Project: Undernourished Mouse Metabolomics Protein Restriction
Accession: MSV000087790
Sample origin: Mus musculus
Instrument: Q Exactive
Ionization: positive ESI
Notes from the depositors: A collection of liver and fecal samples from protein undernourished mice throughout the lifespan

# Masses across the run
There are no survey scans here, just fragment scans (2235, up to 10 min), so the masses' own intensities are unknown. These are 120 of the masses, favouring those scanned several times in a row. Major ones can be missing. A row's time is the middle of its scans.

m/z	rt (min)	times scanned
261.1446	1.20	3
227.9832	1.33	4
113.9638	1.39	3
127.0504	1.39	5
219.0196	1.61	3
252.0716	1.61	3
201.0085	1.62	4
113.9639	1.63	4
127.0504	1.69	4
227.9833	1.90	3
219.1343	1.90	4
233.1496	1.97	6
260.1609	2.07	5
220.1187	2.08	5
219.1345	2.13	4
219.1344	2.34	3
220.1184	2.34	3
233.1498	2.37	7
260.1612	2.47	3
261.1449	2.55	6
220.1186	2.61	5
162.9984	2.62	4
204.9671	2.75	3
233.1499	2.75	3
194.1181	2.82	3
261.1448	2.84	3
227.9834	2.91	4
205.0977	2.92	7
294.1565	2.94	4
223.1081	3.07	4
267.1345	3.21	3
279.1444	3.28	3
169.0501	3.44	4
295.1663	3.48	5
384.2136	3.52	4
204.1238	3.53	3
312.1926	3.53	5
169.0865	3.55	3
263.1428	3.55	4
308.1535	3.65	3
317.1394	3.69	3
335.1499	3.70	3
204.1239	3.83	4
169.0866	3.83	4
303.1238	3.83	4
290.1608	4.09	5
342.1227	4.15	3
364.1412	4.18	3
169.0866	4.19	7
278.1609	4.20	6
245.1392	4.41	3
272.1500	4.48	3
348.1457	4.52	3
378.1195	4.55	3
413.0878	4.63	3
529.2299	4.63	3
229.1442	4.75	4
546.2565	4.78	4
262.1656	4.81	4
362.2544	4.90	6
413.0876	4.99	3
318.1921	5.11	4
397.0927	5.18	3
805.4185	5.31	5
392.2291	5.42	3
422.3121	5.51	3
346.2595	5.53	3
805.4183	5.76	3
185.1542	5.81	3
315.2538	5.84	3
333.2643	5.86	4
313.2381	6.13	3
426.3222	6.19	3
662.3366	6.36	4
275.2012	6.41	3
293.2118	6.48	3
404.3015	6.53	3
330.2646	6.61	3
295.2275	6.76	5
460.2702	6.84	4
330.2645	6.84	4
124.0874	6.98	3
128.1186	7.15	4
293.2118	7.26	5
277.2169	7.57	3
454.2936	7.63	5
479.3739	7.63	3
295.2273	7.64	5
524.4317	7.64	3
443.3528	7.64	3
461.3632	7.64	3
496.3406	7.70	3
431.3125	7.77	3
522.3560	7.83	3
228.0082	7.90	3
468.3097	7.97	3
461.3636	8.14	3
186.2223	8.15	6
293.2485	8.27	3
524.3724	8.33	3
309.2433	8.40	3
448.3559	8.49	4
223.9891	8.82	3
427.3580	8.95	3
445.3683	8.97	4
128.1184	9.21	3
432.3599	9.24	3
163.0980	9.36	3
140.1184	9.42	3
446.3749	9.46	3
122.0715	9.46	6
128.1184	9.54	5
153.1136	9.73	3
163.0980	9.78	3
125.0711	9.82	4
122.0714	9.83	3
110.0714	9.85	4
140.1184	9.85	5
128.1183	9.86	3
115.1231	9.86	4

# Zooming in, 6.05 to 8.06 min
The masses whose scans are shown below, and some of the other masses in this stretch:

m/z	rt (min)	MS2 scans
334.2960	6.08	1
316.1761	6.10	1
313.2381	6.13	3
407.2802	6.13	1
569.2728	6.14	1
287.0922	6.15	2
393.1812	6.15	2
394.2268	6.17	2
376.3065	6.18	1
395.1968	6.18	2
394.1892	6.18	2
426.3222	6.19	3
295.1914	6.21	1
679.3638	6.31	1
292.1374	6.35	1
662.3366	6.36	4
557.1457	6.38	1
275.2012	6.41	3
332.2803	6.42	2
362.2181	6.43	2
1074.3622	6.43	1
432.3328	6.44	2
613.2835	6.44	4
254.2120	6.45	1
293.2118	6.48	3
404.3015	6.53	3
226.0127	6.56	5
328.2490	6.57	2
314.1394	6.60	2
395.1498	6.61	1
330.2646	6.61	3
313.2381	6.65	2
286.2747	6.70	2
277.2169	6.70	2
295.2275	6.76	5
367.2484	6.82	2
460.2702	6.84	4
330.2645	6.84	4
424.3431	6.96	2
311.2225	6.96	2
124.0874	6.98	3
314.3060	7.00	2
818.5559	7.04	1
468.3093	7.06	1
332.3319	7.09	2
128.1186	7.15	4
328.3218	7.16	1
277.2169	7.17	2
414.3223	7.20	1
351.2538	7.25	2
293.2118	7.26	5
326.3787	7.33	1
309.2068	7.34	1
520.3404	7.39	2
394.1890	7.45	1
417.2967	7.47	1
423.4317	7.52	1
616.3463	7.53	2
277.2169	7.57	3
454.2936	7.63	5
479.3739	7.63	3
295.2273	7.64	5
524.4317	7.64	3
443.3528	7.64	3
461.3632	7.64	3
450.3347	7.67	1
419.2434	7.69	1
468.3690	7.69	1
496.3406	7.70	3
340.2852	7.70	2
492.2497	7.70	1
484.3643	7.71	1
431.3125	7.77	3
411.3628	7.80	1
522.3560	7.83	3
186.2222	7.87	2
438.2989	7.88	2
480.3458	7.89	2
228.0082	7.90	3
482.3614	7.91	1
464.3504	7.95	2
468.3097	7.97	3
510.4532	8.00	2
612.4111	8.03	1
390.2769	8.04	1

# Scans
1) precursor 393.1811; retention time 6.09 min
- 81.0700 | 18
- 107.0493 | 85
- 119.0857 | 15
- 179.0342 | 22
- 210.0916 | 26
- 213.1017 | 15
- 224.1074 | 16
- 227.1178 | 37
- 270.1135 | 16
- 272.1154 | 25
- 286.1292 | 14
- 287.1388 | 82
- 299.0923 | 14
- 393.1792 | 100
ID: Best ion formula, uncertain: C23H25N2O4+. This scan alone may not settle the call. (p = 0.74).
Annotated peaks:
  81.0700 C6H9+
  107.0493 C7H7O+
  119.0857 C9H11+
  179.0342 C9H7O4+
  210.0916 C14H12NO+
  213.1017 C13H13N2O+
  224.1074 C15H14NO+
  227.1178 C14H15N2O+
  270.1135 C16H16NO3+
  272.1154 C15H16N2O3+•
  287.1388 C16H19N2O3+
  393.1792 C23H25N2O4+ precursor

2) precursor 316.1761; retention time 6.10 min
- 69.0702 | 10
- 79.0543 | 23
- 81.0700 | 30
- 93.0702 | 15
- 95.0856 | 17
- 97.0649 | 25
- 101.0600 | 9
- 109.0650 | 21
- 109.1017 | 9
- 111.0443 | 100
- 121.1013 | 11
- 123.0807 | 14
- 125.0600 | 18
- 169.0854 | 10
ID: Ion C15H26NO6+, likely [M+NH4]+ of C15H22O6; structure open. (p = 0.91).
Annotated peaks:
  69.0702 C5H9+
  79.0543 C6H7+
  81.0700 C6H9+
  93.0702 C7H9+
  95.0856 C7H11+
  97.0649 C6H9O+
  101.0600 C5H9O2+
  109.0650 C7H9O+
  109.1017 C8H13+
  111.0443 C6H7O2+
  121.1013 C9H13+
  123.0807 C8H11O+
  125.0600 C7H9O2+
  169.0854 C9H13O3+

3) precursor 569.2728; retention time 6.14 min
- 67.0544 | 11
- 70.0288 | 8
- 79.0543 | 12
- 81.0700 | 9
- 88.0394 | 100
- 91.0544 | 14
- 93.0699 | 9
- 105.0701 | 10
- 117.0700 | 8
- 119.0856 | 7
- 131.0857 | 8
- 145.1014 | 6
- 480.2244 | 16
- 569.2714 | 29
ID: Ion C28H45N2O6S2+, likely [M+H]+ of C28H44N2O6S2; structure open. (p = 0.78).
Annotated peaks:
  67.0544 C5H7+
  70.0288 C3H4NO+
  79.0543 C6H7+
  81.0700 C6H9+
  88.0394 C3H6NO2+
  91.0544 C7H7+
  93.0699 C7H9+
  105.0701 C8H9+
  117.0700 C9H9+
  119.0856 C9H11+
  131.0857 C10H11+
  145.1014 C11H13+
  480.2244 C25H38NO4S2+ loss of C3H7NO2
  569.2714 C28H45N2O6S2+ precursor

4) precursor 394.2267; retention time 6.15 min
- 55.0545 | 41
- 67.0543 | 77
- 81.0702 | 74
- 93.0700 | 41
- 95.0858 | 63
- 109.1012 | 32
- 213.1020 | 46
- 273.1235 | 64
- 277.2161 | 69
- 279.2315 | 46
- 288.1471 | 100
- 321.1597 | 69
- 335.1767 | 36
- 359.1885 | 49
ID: Ion formula C18H36NO6S+; adduct and structure open. This scan alone may not settle the call. (p = 0.91).
Annotated peaks:
  55.0545 C4H7+
  67.0543 C5H7+
  81.0702 C6H9+
  93.0700 C7H9+
  95.0858 C7H11+
  109.1012 C8H13+
  359.1885 C18H31O5S+ loss of H2O + NH3

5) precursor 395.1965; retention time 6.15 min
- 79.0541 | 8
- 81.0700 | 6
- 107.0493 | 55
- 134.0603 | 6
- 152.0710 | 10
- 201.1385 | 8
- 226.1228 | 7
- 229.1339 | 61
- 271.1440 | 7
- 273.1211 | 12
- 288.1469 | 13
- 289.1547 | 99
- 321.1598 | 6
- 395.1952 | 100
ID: Ion C23H27N2O4+, likely [M+H]+ of C23H26N2O4; structure open. (p = 0.89).
Annotated peaks:
  79.0541 C6H7+
  81.0700 C6H9+
  107.0493 C7H7O+
  134.0603 C8H8NO+
  152.0710 C8H10NO2+
  201.1385 C13H17N2+
  226.1228 C15H16NO+
  229.1339 C14H17N2O+
  271.1440 C16H19N2O2+
  288.1469 C16H20N2O3+•
  289.1547 C16H21N2O3+
  321.1598 C20H21N2O2+ loss of C3H6O2
  395.1952 C23H27N2O4+ precursor

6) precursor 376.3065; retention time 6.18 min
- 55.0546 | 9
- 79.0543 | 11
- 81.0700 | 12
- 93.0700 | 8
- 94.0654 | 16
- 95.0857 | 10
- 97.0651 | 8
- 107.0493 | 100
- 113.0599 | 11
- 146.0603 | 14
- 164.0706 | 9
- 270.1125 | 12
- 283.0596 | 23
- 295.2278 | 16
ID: Best ion formula, uncertain: C20H42NO5+. (p = 0.69).
Structure candidates for C20H38O5 [M+NH4]+, most likely first:
  11,13-dimethoxy-12-hydroxy-9-octadecenoic acid, CCCCCC(OC)C(O)C(C=CCCCCCCCC(=O)O)OC: 7%
  9,10-dimethoxy-13-hydroxy-11-octadecenoic acid, CCCCCC(O)C=CC(OC)C(CCCCCCCC(=O)O)OC: 6%
  9,13-dihydroxy-12-ethoxy-10-octadecenoic acid, CCCCCC(O)C(C=CC(O)CCCCCCCC(=O)O)OCC: 3%
  not listed: 84%
Annotated peaks:
  55.0546 C4H7+
  79.0543 C6H7+
  81.0700 C6H9+
  93.0700 C7H9+
  95.0857 C7H11+
  97.0651 C6H9O+
  107.0493 C7H7O+
  113.0599 C6H9O2+
  295.2278 C18H31O3+

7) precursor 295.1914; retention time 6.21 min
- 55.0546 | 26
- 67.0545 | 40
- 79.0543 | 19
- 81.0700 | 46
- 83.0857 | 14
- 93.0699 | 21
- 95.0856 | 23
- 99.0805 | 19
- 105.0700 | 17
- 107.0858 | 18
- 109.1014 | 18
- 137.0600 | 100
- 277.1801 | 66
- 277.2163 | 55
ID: Ion formula C17H27O4+; adduct and structure open. (p = 0.99).
Annotated peaks:
  55.0546 C4H7+
  67.0545 C5H7+
  79.0543 C6H7+
  81.0700 C6H9+
  83.0857 C6H11+
  93.0699 C7H9+
  95.0856 C7H11+
  99.0805 C6H11O+
  105.0700 C8H9+
  107.0858 C8H11+
  109.1014 C8H13+
  137.0600 C8H9O2+
  277.1801 C17H25O3+ loss of H2O

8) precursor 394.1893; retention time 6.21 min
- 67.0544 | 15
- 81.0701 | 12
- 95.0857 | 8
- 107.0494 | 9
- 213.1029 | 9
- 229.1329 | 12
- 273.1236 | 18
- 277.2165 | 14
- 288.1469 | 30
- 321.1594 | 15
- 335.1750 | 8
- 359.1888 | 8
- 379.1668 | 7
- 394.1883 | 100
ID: Small ions: 107.0494 C7H7O+, 95.0857 C7H11+, 81.0701 C6H9+, 67.0544 C5H7+.

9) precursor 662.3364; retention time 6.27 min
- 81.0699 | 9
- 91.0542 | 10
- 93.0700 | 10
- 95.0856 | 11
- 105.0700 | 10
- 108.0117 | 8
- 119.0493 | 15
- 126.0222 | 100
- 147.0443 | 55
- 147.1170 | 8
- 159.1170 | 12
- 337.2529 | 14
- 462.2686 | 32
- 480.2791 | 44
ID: Ion C35H52NO9S+, likely [M+H]+ of C35H51NO9S; structure open. (p = 0.86).
Annotated peaks:
  81.0699 C6H9+
  91.0542 C7H7+
  93.0700 C7H9+
  95.0856 C7H11+
  105.0700 C8H9+
  108.0117 C2H6NO2S+
  119.0493 C8H7O+
  126.0222 C2H8NO3S+
  147.0443 C9H7O2+
  147.1170 C11H15+
  159.1170 C12H15+
  337.2529 C24H33O+
  480.2791 C26H42NO5S+

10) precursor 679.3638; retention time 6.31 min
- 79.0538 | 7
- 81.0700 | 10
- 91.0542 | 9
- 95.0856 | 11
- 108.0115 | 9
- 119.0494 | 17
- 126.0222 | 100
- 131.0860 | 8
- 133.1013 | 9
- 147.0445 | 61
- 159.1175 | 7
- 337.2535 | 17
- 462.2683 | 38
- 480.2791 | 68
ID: Appears at about the same time as scan 9, and the two masses fit one molecule, C35H51NO9S, as [M+H]+ there and [M+NH4]+ here. That would make the ion C35H55N2O9S+.
Structure candidates for C35H51NO9S [M+NH4]+, most likely first:
  CC(CCC(=O)NCCS(=O)(=O)O)C1CCC2C3C(O)C(O)C4CC(OC(=O)C=Cc5ccc(O)cc5)CCC4(C)C3CCC12C (in silico): 11%
  not listed: 89%
Annotated peaks:
  79.0538 C6H7+
  81.0700 C6H9+
  91.0542 C7H7+
  95.0856 C7H11+
  108.0115 C2H6NO2S+
  119.0494 C8H7O+
  126.0222 C2H8NO3S+
  131.0860 C10H11+
  133.1013 C10H13+
  147.0445 C9H7O2+
  159.1175 C12H15+
  462.2683 C26H40NO4S+
  480.2791 C26H42NO5S+

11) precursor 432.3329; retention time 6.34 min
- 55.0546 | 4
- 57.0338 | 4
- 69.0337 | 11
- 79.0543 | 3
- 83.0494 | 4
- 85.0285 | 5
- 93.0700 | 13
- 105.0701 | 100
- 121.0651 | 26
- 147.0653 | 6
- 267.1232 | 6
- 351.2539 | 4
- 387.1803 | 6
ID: Best ion formula, uncertain: C23H46NO6+. Another ion of the same compound would help confirm this. (p = 0.73).
Annotated peaks:
  55.0546 C4H7+
  69.0337 C4H5O+
  85.0285 C4H5O2+
  93.0700 C7H9+
  105.0701 C8H9+
  121.0651 C8H9O+
  147.0653 C6H11O4+

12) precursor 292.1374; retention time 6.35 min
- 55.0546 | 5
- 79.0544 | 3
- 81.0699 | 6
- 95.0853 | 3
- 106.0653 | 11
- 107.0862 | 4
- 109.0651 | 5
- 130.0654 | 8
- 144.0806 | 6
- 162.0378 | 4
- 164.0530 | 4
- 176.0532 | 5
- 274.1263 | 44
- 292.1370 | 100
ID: Ion C16H22NO2S+, likely [M+H]+ of C16H21NO2S; structure open. (p = 0.80).
Annotated peaks:
  55.0546 C4H7+
  79.0544 C6H7+
  81.0699 C6H9+
  95.0853 C7H11+
  106.0653 C7H8N+
  107.0862 C8H11+
  109.0651 C7H9O+
  130.0654 C9H8N+
  144.0806 C10H10N+
  162.0378 C9H8NS+
  164.0530 C9H10NS+
  176.0532 C10H10NS+
  274.1263 C16H20NOS+ loss of H2O
  292.1370 C16H22NO2S+ precursor

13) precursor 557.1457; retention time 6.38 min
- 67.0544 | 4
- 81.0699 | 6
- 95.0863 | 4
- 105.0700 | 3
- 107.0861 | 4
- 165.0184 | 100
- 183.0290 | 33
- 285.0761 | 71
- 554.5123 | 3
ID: Ion C31H25O10+, likely [M+H]+ of C31H24O10; structure open. (p = 0.91).
Structure candidates for C31H24O10 [M+H]+, most likely first:
  O=C1CC(c2ccc(O)cc2)Oc2cc(O)c(Cc3c(O)cc(O)c4c3OC(c3ccc(O)cc3)CC4=O)c(O)c21 (in silico): 10%
  O=C(C=Cc1ccc(O)cc1)c1c(O)cc(O)c(Cc2c(O)cc(O)c(C(=O)C=Cc3ccc(O)cc3)c2O)c1O (in silico): 9%
  not listed: 81%
Annotated peaks:
  81.0699 C6H9+
  107.0861 C8H11+
  165.0184 C8H5O4+
  183.0290 C8H7O5+
  285.0761 C16H13O5+

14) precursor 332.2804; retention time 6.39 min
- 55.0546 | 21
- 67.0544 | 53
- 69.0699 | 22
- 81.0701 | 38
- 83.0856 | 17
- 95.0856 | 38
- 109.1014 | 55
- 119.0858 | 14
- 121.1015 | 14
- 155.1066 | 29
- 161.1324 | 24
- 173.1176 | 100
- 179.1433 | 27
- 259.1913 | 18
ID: Ion C18H38NO4+, likely [M+NH4]+ of C18H34O4; structure open. (p = 0.84).
Annotated peaks:
  55.0546 C4H7+
  67.0544 C5H7+
  69.0699 C5H9+
  81.0701 C6H9+
  83.0856 C6H11+
  95.0856 C7H11+
  109.1014 C8H13+
  119.0858 C9H11+
  121.1015 C9H13+
  155.1066 C9H15O2+
  161.1324 C12H17+
  173.1176 C9H17O3+
  179.1433 C12H19O+
  259.1913 C14H27O4+ loss of C4H11N

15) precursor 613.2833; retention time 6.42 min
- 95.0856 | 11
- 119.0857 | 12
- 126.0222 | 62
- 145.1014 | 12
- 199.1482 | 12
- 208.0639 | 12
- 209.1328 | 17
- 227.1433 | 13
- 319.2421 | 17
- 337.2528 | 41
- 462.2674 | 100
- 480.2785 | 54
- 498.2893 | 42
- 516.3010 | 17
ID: Ion formula C26H49N2O10S2+; adduct and structure open. (p = 0.97).
Annotated peaks:
  95.0856 C7H11+
  119.0857 C9H11+
  126.0222 C2H8NO3S+
  145.1014 C11H13+
  199.1482 C15H19+
  208.0639 C7H14NO4S+
  227.1433 C16H19O+
  516.3010 C26H46NO7S+ loss of H3NO3S

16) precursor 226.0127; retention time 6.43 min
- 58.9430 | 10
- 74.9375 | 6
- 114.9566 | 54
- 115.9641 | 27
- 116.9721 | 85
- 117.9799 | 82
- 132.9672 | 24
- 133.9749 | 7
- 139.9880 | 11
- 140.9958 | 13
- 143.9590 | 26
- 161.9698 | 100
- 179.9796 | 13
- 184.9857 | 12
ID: Reads as inorganic or metal-containing ion. (p = 0.80)

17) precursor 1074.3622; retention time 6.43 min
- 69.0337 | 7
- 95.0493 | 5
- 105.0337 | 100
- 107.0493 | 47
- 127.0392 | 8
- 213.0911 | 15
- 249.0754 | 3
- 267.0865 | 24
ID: Small ions: 127.0392 C6H7O3+, 107.0493 C7H7O+, 69.0337 C4H5O+.

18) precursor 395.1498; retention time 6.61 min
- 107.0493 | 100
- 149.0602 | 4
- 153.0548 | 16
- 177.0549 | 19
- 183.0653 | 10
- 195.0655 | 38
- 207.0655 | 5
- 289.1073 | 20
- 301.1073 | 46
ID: Ion formula C23H23O6+; adduct and structure open. (p = 1.00).
Annotated peaks:
  107.0493 C7H7O+
  149.0602 C9H9O2+
  153.0548 C8H9O3+
  177.0549 C10H9O3+
  183.0653 C9H11O4+
  195.0655 C10H11O4+
  207.0655 C11H11O4+
  289.1073 C16H17O5+
  301.1073 C17H17O5+ loss of C6H6O

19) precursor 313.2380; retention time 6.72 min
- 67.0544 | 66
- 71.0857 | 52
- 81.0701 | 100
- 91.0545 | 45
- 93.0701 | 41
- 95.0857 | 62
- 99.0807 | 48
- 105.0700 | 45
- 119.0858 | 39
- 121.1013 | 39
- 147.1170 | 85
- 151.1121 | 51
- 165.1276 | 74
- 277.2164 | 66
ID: Ion formula C18H33O4+; adduct and structure open. (p = 1.00).
Annotated peaks:
  67.0544 C5H7+
  71.0857 C5H11+
  81.0701 C6H9+
  91.0545 C7H7+
  93.0701 C7H9+
  95.0857 C7H11+
  99.0807 C6H11O+
  105.0700 C8H9+
  119.0858 C9H11+
  121.1013 C9H13+
  147.1170 C11H15+
  151.1121 C10H15O+
  165.1276 C11H17O+
  277.2164 C18H29O2+ loss of 2 H2O

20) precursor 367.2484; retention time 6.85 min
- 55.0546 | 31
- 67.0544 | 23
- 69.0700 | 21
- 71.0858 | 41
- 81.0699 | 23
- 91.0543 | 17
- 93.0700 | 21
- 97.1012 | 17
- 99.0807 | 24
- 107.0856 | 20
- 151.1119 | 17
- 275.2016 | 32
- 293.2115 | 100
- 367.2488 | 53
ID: Ion formula C21H35O5+; adduct and structure open. (p = 0.96).
Annotated peaks:
  55.0546 C4H7+
  67.0544 C5H7+
  69.0700 C5H9+
  71.0858 C5H11+
  81.0699 C6H9+
  91.0543 C7H7+
  93.0700 C7H9+
  97.1012 C7H13+
  99.0807 C6H11O+
  107.0856 C8H11+
  151.1119 C10H15O+
  275.2016 C18H27O2+ loss of C3H8O3
  293.2115 C18H29O3+ loss of C3H6O2
  367.2488 C21H35O5+ precursor

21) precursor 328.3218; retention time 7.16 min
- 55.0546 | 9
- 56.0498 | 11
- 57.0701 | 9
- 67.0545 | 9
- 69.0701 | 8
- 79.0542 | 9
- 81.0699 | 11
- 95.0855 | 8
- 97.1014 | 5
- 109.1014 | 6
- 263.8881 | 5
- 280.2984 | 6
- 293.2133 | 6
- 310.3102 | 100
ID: Ion C20H42NO2+, likely [M+H]+ of C20H41NO2; structure open. (p = 0.95). Likely class: Organooxygen compounds.
Annotated peaks:
  55.0546 C4H7+
  56.0498 C3H6N+
  57.0701 C4H9+
  67.0545 C5H7+
  69.0701 C5H9+
  79.0542 C6H7+
  81.0699 C6H9+
  95.0855 C7H11+
  97.1014 C7H13+
  109.1014 C8H13+
  310.3102 C20H40NO+ loss of H2O

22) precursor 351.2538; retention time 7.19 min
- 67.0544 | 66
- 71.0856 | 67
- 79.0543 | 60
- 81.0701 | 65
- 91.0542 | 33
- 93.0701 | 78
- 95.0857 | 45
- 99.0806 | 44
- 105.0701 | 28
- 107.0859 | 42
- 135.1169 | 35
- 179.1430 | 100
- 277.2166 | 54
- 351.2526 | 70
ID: Ion formula C21H35O4+; adduct and structure open. (p = 1.00).
Annotated peaks:
  67.0544 C5H7+
  71.0856 C5H11+
  79.0543 C6H7+
  81.0701 C6H9+
  91.0542 C7H7+
  93.0701 C7H9+
  95.0857 C7H11+
  99.0806 C6H11O+
  105.0701 C8H9+
  107.0859 C8H11+
  135.1169 C10H15+
  179.1430 C12H19O+
  277.2166 C18H29O2+ loss of C3H6O2
  351.2526 C21H35O4+ precursor

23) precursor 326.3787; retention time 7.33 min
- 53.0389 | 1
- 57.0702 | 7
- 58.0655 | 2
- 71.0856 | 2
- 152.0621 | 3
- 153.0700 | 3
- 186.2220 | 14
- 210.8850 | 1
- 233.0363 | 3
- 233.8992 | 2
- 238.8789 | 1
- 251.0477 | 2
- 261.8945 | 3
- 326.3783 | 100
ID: Ion formula C22H48N+; adduct and structure open. (p = 0.97). Likely class: Organonitrogen compounds.
Annotated peaks:
  57.0702 C4H9+
  58.0655 C3H8N+
  71.0856 C5H11+
  186.2220 C12H28N+
  326.3783 C22H48N+ precursor

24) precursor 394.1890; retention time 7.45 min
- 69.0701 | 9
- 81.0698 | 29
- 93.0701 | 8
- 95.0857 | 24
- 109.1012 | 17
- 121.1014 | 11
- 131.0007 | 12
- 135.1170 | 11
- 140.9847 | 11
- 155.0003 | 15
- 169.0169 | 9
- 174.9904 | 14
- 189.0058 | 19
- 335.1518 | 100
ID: Small ions: 135.1170 C10H15+, 121.1014 C9H13+, 109.1012 C8H13+, 95.0857 C7H11+, 93.0701 C7H9+, 81.0698 C6H9+, 69.0701 C5H9+.

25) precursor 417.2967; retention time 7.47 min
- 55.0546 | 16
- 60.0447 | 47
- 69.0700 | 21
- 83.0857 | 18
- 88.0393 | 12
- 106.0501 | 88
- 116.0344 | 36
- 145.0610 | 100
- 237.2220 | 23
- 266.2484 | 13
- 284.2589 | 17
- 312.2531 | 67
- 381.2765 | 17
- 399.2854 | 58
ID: Level 3: related to the [M+H]+ ion of 3-hydroxyhexadecanoyl serine, CCCCCCCCCCCCCC(O)CC(=O)NC(CO)C(=O)O, with +C2H3NO (+57.0215 Da). Likely C21H40N2O6, observed as [M+H]+. The formula is firmer than the structure.
Annotated peaks:
  55.0546 C4H7+
  60.0447 C2H6NO+
  69.0700 C5H9+
  83.0857 C6H11+
  88.0393 C3H6NO2+
  106.0501 C3H8NO3+
  145.0610 C5H9N2O3+
  237.2220 C16H29O+
  381.2765 C21H37N2O4+ loss of 2 H2O
  399.2854 C21H39N2O5+ loss of H2O

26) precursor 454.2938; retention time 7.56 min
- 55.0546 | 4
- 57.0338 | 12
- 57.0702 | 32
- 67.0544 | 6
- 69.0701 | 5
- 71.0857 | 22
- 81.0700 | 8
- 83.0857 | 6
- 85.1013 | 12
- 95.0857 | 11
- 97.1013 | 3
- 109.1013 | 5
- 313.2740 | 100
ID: lysophosphatidylethanolamine; LPE 16:0; C21H44NO7P; [M+H]+. The spectrum gives chain length, not branching or attachment site.
Annotated peaks:
  55.0546 C4H7+
  57.0338 C3H5O+
  57.0702 C4H9+
  67.0544 C5H7+
  69.0701 C5H9+
  71.0857 C5H11+
  81.0700 C6H9+
  83.0857 C6H11+
  85.1013 C6H13+
  95.0857 C7H11+
  109.1013 C8H13+
  313.2740 C19H37O3+

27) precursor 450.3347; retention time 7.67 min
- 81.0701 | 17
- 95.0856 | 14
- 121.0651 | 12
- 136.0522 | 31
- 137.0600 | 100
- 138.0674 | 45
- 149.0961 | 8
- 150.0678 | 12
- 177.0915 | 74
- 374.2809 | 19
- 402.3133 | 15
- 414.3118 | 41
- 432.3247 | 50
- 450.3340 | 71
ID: Losses from the precursor: H2O to 432.3247. Small ions: 149.0961 C10H13O+, 121.0651 C8H9O+, 95.0856 C7H11+, 81.0701 C6H9+. Formula candidates: C23H49NO5P+, score 0.43.

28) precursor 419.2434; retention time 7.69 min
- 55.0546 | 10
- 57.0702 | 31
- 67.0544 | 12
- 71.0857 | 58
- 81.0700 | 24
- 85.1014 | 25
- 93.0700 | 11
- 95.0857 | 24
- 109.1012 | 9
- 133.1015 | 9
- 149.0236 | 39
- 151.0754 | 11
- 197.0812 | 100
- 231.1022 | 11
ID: Best ion formula, uncertain: C24H35O6+. (p = 0.71).
Annotated peaks:
  55.0546 C4H7+
  57.0702 C4H9+
  67.0544 C5H7+
  71.0857 C5H11+
  81.0700 C6H9+
  85.1014 C6H13+
  93.0700 C7H9+
  95.0857 C7H11+
  109.1012 C8H13+
  133.1015 C10H13+
  149.0236 C8H5O3+
  151.0754 C9H11O2+
  197.0812 C10H13O4+
  231.1022 C14H15O3+

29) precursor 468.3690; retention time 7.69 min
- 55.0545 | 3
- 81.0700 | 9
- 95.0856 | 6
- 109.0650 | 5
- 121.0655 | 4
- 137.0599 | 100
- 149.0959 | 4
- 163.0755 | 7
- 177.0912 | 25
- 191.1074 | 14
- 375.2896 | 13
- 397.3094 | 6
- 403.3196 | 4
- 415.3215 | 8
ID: Ion formula C27H50NO5+; adduct and structure open. (p = 0.92).
Annotated peaks:
  81.0700 C6H9+
  95.0856 C7H11+
  109.0650 C7H9O+
  121.0655 C8H9O+
  137.0599 C8H9O2+
  163.0755 C10H11O2+
  177.0912 C11H13O2+
  191.1074 C12H15O2+
  375.2896 C24H39O3+
  397.3094 C27H41O2+
  415.3215 C27H43O3+ loss of 2 H2O + NH3

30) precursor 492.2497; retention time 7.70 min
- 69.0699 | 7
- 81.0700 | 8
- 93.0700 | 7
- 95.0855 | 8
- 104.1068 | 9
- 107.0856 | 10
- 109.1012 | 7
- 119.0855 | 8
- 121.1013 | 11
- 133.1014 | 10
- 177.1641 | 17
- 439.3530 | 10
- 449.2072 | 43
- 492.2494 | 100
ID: Appears at about the same time as scan 26, and the two masses fit one molecule, C21H44NO7P, as [M+H]+ there and [M+K]+ here. Likely the lipid LPE 16:0 (C21H44NO7P, [M+K]+). Another ion of the same compound would help confirm this. (p = 0.87).
Annotated peaks:
  69.0699 C5H9+
  81.0700 C6H9+
  93.0700 C7H9+
  95.0855 C7H11+
  104.1068 C5H14NO+
  107.0856 C8H11+
  109.1012 C8H13+
  119.0855 C9H11+
  121.1013 C9H13+
  133.1014 C10H13+
  177.1641 C13H21+
  449.2072 C19H39KO7P+ loss of C2H5N
  492.2494 C21H44KNO7P+ precursor

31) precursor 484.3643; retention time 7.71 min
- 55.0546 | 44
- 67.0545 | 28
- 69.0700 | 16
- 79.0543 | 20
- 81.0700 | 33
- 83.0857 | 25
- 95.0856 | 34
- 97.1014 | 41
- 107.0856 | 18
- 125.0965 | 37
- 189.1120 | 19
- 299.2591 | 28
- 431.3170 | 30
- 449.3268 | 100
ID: Best ion formula, uncertain: C27H50NO6+. (p = 0.89).
Annotated peaks:
  55.0546 C4H7+
  67.0545 C5H7+
  69.0700 C5H9+
  79.0543 C6H7+
  81.0700 C6H9+
  83.0857 C6H11+
  95.0856 C7H11+
  97.1014 C7H13+
  107.0856 C8H11+
  125.0965 C8H13O+
  189.1120 C9H17O4+
  299.2591 C18H35O3+
  431.3170 C27H43O4+ loss of 2 H2O + NH3
  449.3268 C27H45O5+ loss of H2O + NH3

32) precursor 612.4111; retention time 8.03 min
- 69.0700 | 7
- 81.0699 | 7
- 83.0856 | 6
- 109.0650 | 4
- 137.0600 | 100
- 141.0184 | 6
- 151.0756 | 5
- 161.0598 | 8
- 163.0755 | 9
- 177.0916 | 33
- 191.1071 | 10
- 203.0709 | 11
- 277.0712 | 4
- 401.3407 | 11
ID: Ion C33H58NO9+, likely [M+NH4]+ of C33H54O9; structure open. (p = 0.90).
Annotated peaks:
  69.0700 C5H9+
  81.0699 C6H9+
  83.0856 C6H11+
  109.0650 C7H9O+
  137.0600 C8H9O2+
  141.0184 C6H5O4+
  151.0756 C9H11O2+
  161.0598 C10H9O2+
  163.0755 C10H11O2+
  177.0916 C11H13O2+
  191.1071 C12H15O2+
  203.0709 C12H11O3+
  277.0712 C14H13O6+
  401.3407 C27H45O2+

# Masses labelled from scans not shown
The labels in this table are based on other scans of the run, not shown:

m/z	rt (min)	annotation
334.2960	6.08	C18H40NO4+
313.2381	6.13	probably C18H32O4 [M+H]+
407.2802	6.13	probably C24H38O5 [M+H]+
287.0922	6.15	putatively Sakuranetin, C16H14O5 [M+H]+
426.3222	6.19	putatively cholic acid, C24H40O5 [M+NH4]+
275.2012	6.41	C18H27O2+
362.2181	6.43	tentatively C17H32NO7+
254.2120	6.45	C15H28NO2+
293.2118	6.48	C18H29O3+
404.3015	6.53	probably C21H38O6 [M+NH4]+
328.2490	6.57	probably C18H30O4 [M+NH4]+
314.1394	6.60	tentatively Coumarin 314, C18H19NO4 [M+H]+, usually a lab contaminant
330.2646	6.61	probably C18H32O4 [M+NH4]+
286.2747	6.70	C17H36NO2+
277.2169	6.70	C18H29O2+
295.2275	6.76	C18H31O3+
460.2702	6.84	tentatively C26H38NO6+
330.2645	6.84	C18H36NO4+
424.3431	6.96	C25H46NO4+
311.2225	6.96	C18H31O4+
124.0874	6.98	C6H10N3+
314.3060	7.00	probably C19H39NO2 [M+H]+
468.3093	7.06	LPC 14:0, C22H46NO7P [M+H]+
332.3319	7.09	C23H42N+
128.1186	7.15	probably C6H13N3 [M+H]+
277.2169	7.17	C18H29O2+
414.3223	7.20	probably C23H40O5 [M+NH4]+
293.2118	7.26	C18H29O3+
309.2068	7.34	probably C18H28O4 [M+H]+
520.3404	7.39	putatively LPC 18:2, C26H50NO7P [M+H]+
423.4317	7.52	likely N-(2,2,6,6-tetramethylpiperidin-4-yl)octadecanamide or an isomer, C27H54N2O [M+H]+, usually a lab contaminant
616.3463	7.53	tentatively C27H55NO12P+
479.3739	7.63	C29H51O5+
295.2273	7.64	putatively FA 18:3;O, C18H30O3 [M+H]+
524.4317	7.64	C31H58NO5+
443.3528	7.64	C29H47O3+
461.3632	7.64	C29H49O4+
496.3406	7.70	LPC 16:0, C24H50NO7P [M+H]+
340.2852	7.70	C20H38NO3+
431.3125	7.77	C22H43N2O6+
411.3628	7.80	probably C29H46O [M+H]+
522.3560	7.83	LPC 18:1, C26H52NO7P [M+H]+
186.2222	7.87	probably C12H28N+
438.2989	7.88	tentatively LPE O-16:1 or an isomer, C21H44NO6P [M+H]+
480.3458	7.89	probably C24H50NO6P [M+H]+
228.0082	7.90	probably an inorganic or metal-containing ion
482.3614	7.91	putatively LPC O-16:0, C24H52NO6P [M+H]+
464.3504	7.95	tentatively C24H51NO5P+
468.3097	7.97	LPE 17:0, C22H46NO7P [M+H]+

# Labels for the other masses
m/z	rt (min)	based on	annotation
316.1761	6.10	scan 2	probably C15H22O6 [M+NH4]+
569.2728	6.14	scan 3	probably C28H44N2O6S2 [M+H]+
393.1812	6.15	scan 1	tentatively C23H25N2O4+
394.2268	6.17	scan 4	probably C18H36NO6S+
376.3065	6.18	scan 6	tentatively C20H42NO5+
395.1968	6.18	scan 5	probably C23H26N2O4 [M+H]+
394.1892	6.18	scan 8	unknown
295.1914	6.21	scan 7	C17H27O4+
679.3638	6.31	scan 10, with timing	probably [M+NH4]+ of the molecule that gives 662.3366 (C35H51NO9S)
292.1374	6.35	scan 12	probably C16H21NO2S [M+H]+
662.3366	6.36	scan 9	probably C35H51NO9S [M+H]+
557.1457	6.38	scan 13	probably C31H24O10 [M+H]+
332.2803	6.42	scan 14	probably C18H34O4 [M+NH4]+
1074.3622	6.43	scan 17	unknown
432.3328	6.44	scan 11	tentatively C23H46NO6+
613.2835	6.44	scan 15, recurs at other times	C26H49N2O10S2+ (perhaps background, or a peak's tail)
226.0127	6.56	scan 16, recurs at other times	probably an inorganic or metal-containing ion (perhaps background, or a peak's tail)
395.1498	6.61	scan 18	C23H23O6+
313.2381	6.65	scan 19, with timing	probably [M+H]+ of the molecule that gives 330.2646 (C18H32O4)
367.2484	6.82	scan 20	C21H35O5+
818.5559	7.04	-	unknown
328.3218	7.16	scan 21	probably C20H41NO2 [M+H]+
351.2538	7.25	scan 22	C21H35O4+
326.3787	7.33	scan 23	C22H48N+
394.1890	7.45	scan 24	unknown
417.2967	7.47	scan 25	probably C21H40N2O6 [M+H]+
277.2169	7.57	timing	probably [M+H-H2O]+ of the molecule that gives 295.2273 (putatively FA 18:3;O)
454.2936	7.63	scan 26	LPE 16:0, C21H44NO7P [M+H]+
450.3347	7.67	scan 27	unknown
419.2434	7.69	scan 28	tentatively C24H35O6+
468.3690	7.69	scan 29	C27H50NO5+
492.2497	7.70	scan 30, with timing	probably [M+K]+ of the molecule that gives 454.2936 (LPE 16:0)
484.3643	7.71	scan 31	tentatively C27H50NO6+
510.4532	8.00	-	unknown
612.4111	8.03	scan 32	probably C33H54O9 [M+NH4]+
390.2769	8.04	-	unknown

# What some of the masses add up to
- At 6.36 min, 2 masses probably come from one molecule, C35H51NO9S: 662.3366 [M+H]+ and 679.3638 [M+NH4]+.
- At 6.61 min, 2 masses probably come from one molecule, C18H32O4: 330.2646 [M+NH4]+ and 313.2381 [M+H]+.
- At 7.63 min, 2 masses probably come from one molecule, LPE 16:0 (C21H44NO7P): 454.2936 [M+H]+ and 492.2497 [M+K]+.
- At 7.64 min, 2 masses probably come from one molecule, putatively FA 18:3;O (C18H30O3): 295.2273 [M+H]+ and 277.2169 [M+H-H2O]+.